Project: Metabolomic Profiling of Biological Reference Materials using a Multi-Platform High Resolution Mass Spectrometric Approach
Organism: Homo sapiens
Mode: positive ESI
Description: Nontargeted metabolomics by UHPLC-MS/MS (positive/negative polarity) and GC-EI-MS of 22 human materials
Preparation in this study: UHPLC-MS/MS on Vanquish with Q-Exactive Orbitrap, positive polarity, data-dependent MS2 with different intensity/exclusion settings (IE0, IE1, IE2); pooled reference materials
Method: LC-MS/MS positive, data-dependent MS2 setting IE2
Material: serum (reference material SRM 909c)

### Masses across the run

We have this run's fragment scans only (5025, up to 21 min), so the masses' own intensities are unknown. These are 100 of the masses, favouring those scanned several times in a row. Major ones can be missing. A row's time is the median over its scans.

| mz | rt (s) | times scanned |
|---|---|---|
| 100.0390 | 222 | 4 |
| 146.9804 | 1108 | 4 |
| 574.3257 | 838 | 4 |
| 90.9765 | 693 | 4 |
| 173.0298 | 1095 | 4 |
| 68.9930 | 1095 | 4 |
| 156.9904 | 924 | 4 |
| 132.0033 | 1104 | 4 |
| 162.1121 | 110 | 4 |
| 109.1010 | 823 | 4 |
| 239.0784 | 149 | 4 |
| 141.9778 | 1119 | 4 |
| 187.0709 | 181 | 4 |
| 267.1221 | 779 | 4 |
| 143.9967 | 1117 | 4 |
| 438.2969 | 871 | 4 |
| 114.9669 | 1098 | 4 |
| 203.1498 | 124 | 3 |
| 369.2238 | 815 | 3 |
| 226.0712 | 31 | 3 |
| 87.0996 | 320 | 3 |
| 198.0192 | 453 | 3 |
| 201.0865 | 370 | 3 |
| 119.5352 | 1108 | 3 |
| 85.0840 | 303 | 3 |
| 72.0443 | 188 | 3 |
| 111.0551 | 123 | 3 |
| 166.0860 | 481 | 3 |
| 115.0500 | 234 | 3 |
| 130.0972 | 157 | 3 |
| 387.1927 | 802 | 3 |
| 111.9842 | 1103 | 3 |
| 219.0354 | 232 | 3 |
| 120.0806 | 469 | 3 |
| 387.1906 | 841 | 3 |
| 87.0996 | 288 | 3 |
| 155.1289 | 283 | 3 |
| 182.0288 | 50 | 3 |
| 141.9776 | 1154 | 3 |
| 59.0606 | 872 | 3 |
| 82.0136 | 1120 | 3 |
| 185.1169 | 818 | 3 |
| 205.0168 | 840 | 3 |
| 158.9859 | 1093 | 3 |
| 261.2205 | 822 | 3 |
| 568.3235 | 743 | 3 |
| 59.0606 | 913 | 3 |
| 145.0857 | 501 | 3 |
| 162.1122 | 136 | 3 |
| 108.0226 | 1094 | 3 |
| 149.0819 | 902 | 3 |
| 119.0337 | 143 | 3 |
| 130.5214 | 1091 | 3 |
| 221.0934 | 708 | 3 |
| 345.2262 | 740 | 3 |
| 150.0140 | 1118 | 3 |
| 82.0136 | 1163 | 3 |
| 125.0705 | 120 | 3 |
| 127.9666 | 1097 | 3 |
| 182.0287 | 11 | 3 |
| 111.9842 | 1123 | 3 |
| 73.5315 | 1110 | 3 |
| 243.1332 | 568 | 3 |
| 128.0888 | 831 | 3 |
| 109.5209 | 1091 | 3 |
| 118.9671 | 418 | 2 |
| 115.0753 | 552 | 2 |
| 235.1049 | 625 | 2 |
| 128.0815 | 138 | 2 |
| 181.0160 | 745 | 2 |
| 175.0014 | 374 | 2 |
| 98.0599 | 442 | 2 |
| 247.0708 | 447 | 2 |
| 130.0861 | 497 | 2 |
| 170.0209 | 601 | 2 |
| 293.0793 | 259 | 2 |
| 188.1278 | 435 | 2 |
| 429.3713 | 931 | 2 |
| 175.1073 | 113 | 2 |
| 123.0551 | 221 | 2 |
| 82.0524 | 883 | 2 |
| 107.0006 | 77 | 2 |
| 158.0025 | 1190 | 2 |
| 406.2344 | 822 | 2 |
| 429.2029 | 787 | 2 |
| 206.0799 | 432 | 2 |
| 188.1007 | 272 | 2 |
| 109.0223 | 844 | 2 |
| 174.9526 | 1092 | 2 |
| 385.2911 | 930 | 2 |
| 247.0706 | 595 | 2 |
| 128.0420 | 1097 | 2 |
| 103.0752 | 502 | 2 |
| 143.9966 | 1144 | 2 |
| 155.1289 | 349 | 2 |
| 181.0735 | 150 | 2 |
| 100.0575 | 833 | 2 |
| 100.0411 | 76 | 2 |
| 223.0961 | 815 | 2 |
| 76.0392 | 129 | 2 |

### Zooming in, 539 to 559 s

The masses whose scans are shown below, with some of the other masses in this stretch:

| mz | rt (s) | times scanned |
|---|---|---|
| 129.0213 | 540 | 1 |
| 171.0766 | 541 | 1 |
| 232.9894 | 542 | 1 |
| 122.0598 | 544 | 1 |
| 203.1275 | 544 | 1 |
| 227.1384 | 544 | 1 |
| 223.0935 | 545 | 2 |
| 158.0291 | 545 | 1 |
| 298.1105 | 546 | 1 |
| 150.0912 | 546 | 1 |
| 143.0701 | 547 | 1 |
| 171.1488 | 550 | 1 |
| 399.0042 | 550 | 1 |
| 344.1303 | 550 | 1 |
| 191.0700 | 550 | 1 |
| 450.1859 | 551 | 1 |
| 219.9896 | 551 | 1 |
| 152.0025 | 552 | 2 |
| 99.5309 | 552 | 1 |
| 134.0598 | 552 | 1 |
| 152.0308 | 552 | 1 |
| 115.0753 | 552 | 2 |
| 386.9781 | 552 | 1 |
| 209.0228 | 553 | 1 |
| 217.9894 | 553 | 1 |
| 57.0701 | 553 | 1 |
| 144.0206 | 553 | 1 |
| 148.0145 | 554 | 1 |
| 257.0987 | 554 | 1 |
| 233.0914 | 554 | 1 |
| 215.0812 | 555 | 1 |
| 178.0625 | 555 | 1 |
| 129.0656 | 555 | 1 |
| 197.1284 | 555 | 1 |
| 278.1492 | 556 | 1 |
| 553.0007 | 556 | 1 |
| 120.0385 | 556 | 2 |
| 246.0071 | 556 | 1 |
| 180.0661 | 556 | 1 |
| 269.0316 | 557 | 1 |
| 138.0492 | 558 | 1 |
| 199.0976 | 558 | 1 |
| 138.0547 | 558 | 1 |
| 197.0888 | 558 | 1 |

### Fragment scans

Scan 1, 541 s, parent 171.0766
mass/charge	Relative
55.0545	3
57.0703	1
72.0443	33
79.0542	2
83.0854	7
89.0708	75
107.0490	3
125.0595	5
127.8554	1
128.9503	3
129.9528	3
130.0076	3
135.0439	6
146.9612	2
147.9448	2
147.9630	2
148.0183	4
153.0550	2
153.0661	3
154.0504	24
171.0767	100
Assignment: Tentative composition C7H11N2O3+. The call may need more than this one scan. Estimated probability 0.53.
Peaks: 55.0545: C4H7+ | 72.0443: C3H6NO+ loss of C4H5NO2 | 83.0854: C6H11+ loss of CN2O3 | 89.0708: C3H9N2O+ loss of C4H2O2 | 154.0504: C7H8NO3+ loss of NH3 | 171.0767: C7H11N2O3+ precursor

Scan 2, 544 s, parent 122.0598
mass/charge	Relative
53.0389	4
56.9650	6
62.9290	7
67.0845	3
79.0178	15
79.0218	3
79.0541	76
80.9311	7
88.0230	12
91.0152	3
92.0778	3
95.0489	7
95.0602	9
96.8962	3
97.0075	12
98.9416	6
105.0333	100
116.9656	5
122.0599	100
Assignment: The ion is C7H8NO+. Estimated probability 1.00. Class: Benzene and substituted derivatives.
Peaks: 79.0178: C5H3O+ loss of C2H5N | 79.0541: C6H7+ loss of HNCO | 95.0489: C6H7O+ loss of HCN | 105.0333: C7H5O+ loss of NH3 | 122.0599: C7H8NO+ precursor

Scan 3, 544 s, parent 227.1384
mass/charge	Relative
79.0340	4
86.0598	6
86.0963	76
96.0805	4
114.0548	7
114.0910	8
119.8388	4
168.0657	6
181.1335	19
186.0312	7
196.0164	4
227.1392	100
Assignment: Ion C11H19N2O3+, likely [M+H]+ of C11H18N2O3; structure open. Estimated probability 0.95. Class: Carboxylic acids and derivatives.
Structure candidates for C11H18N2O3 [M+H]+, most likely first: CC(C)CC1NC(=O)C2C(O)CCN2C1=O: 7% | cyclo(L-Leu-L-4-Hyp), CC(C)CC1NC(=O)C2CC(O)CN2C1=O: 6% | CC(C)CC1N=C(O)C2CCC(O)N2C1=O: 4% | not listed: 83%
Peaks: 86.0598: C4H8NO+ | 86.0963: C5H12N+ | 96.0805: C6H10N+ | 114.0548: C5H8NO2+ | 114.0910: C6H12NO+ | 168.0657: C8H10NO3+ loss of C3H9N | 181.1335: C10H17N2O+ loss of CH2O2 | 227.1392: C11H19N2O3+ precursor

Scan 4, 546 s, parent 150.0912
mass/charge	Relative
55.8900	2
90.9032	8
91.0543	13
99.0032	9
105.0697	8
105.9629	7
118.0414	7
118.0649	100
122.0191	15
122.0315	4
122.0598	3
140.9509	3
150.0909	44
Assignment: The ion is C9H12NO+. Estimated probability 0.94.
Peaks: 91.0543: C7H7+ loss of C2H5NO | 105.0697: C8H9+ loss of CH3NO | 118.0649: C8H8N+ loss of CH4O | 150.0909: C9H12NO+ precursor

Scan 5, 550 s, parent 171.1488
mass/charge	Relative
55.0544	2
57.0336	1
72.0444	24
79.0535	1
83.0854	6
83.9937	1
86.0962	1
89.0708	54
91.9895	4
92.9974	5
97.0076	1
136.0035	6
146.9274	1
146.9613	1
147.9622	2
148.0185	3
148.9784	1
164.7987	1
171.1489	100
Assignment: Ion C9H19N2O+, likely [M+H]+ of C9H18N2O; structure open. Estimated probability 0.88.
Structure candidates for C9H18N2O [M+H]+, most likely first: 3-Cyclohexyl-1,1-dimethylurea, CN(C)C(=O)NC1CCCCC1: 27% | not listed: 73%
Peaks: 72.0444: C3H6NO+ loss of C6H13N | 83.0854: C6H11+ loss of C3H8N2O | 89.0708: C3H9N2O+ loss of C6H10 | 171.1489: C9H19N2O+ precursor

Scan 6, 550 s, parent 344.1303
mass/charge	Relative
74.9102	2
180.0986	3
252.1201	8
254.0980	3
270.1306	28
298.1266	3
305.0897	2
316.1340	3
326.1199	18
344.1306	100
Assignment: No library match. Tentative formulas, best first: C13H23NNaO8+, score 0.89. If right, neutral C13H23NO8, [M+Na]+. Assuming C13H23NNaO8+: peaks explained: 326.1199 C13H21NNaO7+, 298.1266 C12H21NNaO6+, 270.1306 C11H21NNaO5+, 252.1201 C11H19NNaO4+, 180.0986 C8H15NNaO2+. Mass differences fit H2O to 326.1199, C2H2O3 to 270.1306.

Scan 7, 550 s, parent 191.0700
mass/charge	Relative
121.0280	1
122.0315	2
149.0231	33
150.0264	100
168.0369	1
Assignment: The ion is C11H11O3+. A better scan would help confirm this. Much of the strong signal is not assigned to this ion.

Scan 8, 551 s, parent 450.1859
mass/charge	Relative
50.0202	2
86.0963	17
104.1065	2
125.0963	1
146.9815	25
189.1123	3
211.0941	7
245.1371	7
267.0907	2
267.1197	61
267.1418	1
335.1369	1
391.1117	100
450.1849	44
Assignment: Probably LPC 9:1;O2, C17H34NO9P, as [M+Na]+. Estimated probability 0.71.
Peaks: 86.0963: C5H12N+ | 146.9815: C2H5NaO4P+ | 211.0941: C9H16NaO4+ | 245.1371: C12H21O5+ | 267.1197: C12H20NaO5+ | 391.1117: C14H25NaO9P+ loss of C3H9N | 450.1849: C17H34NNaO9P+ precursor

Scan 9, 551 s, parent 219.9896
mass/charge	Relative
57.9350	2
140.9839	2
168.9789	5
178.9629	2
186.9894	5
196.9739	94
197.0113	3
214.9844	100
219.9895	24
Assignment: Likely inorganic or metal-containing ion. Estimated probability 0.80.

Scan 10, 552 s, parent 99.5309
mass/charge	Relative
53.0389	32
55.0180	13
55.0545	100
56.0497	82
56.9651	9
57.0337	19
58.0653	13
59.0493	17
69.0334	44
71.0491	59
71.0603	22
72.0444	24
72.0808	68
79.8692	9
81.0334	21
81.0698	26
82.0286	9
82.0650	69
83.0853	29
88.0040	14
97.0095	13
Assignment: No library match. Formula: undetermined.

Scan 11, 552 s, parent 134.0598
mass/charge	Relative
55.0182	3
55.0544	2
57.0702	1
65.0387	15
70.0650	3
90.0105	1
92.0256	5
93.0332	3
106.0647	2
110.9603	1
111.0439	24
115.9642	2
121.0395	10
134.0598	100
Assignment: The ion is C8H8NO+.

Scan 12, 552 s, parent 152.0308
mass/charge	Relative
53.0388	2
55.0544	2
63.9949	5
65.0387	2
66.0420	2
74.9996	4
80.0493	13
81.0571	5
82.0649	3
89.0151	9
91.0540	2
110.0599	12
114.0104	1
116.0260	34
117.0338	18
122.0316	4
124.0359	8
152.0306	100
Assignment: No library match. Formula: undetermined. Mass differences fit CO to 124.0359. Low-mass fragments fit 91.0540 C7H7+, 80.0493 C5H6N+, 55.0544 C4H7+, 53.0388 C4H5+.

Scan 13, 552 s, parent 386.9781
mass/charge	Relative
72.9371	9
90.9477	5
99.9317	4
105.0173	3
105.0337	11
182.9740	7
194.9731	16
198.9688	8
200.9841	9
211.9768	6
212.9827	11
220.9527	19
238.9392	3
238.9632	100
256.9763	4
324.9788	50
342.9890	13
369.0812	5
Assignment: Tentative composition C17H10Cl2NaO5+. Estimated probability 0.56.
Peaks: 105.0337: C7H5O+ | 220.9527: C9H4Cl2NaO+ | 238.9632: C9H6Cl2NaO2+ | 324.9788: C16H8Cl2NaO2+ loss of CH2O3 | 342.9890: C16H10Cl2NaO3+ loss of CO2

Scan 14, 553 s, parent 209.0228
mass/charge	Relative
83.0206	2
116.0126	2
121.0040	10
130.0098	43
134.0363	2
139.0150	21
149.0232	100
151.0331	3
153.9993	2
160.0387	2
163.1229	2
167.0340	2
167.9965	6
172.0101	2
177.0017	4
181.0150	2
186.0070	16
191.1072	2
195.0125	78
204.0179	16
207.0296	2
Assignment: Tentative composition C13H5O3+. Much of the strong signal is not assigned to this ion.

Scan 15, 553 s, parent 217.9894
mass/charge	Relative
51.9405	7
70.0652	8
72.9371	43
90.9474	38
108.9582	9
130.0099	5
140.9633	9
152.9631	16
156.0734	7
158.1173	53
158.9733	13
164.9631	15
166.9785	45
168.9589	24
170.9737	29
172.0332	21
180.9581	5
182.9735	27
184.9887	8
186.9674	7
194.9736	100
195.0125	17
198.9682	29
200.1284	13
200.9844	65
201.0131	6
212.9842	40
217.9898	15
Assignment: Likely inorganic or metal-containing ion. Estimated probability 0.80.

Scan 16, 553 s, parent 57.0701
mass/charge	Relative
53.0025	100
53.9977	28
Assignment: Tentative composition C4H9+. Possibly formed in the source.

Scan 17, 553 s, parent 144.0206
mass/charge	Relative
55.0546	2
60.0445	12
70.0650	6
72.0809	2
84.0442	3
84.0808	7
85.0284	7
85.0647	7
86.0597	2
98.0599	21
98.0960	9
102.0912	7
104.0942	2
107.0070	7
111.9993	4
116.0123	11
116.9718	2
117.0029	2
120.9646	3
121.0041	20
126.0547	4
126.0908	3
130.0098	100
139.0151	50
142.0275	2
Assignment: Probably not a sample metabolite as such: magnesium adduct ion, MgC3H8N2OS+. Estimated probability 0.55.

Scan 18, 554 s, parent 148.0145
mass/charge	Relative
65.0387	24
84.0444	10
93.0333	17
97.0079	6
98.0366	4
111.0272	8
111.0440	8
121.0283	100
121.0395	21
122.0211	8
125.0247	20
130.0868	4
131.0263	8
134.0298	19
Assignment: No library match. Formula: undetermined. Low-mass fragments fit 93.0333 C6H5O+, 84.0444 C4H6NO+, 65.0387 C5H5+.

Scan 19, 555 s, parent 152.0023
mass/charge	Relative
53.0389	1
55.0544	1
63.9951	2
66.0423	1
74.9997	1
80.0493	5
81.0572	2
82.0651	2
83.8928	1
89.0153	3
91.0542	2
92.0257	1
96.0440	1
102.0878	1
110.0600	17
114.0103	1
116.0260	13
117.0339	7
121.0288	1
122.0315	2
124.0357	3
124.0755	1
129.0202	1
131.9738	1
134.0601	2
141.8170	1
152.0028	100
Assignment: Tentative composition C5H8Cl2N+.

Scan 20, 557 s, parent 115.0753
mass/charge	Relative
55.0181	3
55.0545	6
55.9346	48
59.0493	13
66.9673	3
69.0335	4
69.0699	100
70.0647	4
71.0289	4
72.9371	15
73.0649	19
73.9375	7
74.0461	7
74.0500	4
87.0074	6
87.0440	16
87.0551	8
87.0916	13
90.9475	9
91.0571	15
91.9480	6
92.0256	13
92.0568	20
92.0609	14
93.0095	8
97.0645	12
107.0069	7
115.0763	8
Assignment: Ion C6H11O2+, likely [M+H]+ of C6H10O2; structure open. A better scan would help confirm this. Estimated probability 0.84.
Structure candidates for C6H10O2 [M+H]+, most likely first: Caprolactone, O=C1CCCCCO1: 30% | 5-Hexanolide, CC1CCCC(=O)O1: 7% | Gamma-Caprolactone, CCC1CCC(=O)O1: 5% | not listed: 58%
Peaks: 55.0545: C4H7+ loss of C2H4O2 | 59.0493: C3H7O+ loss of C3H4O | 69.0335: C4H5O+ loss of C2H6O | 69.0699: C5H9+ loss of CH2O2 | 73.0649: C4H9O+ loss of C2H2O | 87.0440: C4H7O2+ loss of C2H4 | 97.0645: C6H9O+ loss of H2O | 115.0763: C6H11O2+ precursor

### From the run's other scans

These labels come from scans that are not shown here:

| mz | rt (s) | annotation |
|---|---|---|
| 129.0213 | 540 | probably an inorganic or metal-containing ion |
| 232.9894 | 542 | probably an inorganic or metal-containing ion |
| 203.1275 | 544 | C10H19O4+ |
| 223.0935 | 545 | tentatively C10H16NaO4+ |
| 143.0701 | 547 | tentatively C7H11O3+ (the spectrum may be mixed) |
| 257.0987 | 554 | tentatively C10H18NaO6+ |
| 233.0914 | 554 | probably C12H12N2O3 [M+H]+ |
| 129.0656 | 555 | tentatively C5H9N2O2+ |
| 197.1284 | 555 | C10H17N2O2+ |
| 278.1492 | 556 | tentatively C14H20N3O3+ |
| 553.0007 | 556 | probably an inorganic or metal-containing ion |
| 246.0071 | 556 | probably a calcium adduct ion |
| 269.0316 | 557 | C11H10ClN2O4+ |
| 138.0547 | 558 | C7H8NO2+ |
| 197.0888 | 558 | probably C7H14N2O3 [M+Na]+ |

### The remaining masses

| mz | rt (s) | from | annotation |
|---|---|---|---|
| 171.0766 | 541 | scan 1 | tentatively C7H11N2O3+ |
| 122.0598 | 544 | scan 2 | C7H8NO+ |
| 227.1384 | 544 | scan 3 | probably C11H18N2O3 [M+H]+ |
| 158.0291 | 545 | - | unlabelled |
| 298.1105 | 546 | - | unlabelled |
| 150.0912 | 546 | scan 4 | C9H12NO+ |
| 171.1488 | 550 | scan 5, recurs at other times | probably C9H18N2O [M+H]+ (perhaps background, or a peak's tail) |
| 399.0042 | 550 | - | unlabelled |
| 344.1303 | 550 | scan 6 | unlabelled |
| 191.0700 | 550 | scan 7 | probably C11H11O3+ (the spectrum may be mixed) |
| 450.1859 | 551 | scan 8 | likely LPC 9:1;O2, C17H34NO9P [M+Na]+ |
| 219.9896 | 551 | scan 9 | probably an inorganic or metal-containing ion |
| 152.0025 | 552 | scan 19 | tentatively C5H8Cl2N+ |
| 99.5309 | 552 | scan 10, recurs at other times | unlabelled (perhaps background, or a peak's tail) |
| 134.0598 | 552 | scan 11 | probably C8H8NO+ |
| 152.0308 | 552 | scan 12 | unlabelled |
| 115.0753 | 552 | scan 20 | probably C6H10O2 [M+H]+ |
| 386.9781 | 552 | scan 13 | tentatively C17H10Cl2NaO5+ |
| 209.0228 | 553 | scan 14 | tentatively C13H5O3+ (the spectrum may be mixed) |
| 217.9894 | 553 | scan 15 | probably an inorganic or metal-containing ion |
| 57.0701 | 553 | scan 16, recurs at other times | tentatively C4H9+ (perhaps background, or a peak's tail) |
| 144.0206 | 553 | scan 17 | probably a magnesium adduct ion |
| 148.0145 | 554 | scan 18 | unlabelled |
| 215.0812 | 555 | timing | probably [M+H-H2O]+ of the molecule that gives 233.0914 (C12H12N2O3) |
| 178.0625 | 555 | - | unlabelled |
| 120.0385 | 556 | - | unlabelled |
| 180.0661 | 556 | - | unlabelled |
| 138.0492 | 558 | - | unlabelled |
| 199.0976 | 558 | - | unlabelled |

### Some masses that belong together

- At 554 s, 2 masses probably come from one molecule, C12H12N2O3: 233.0914 [M+H]+ and 215.0812 [M+H-H2O]+.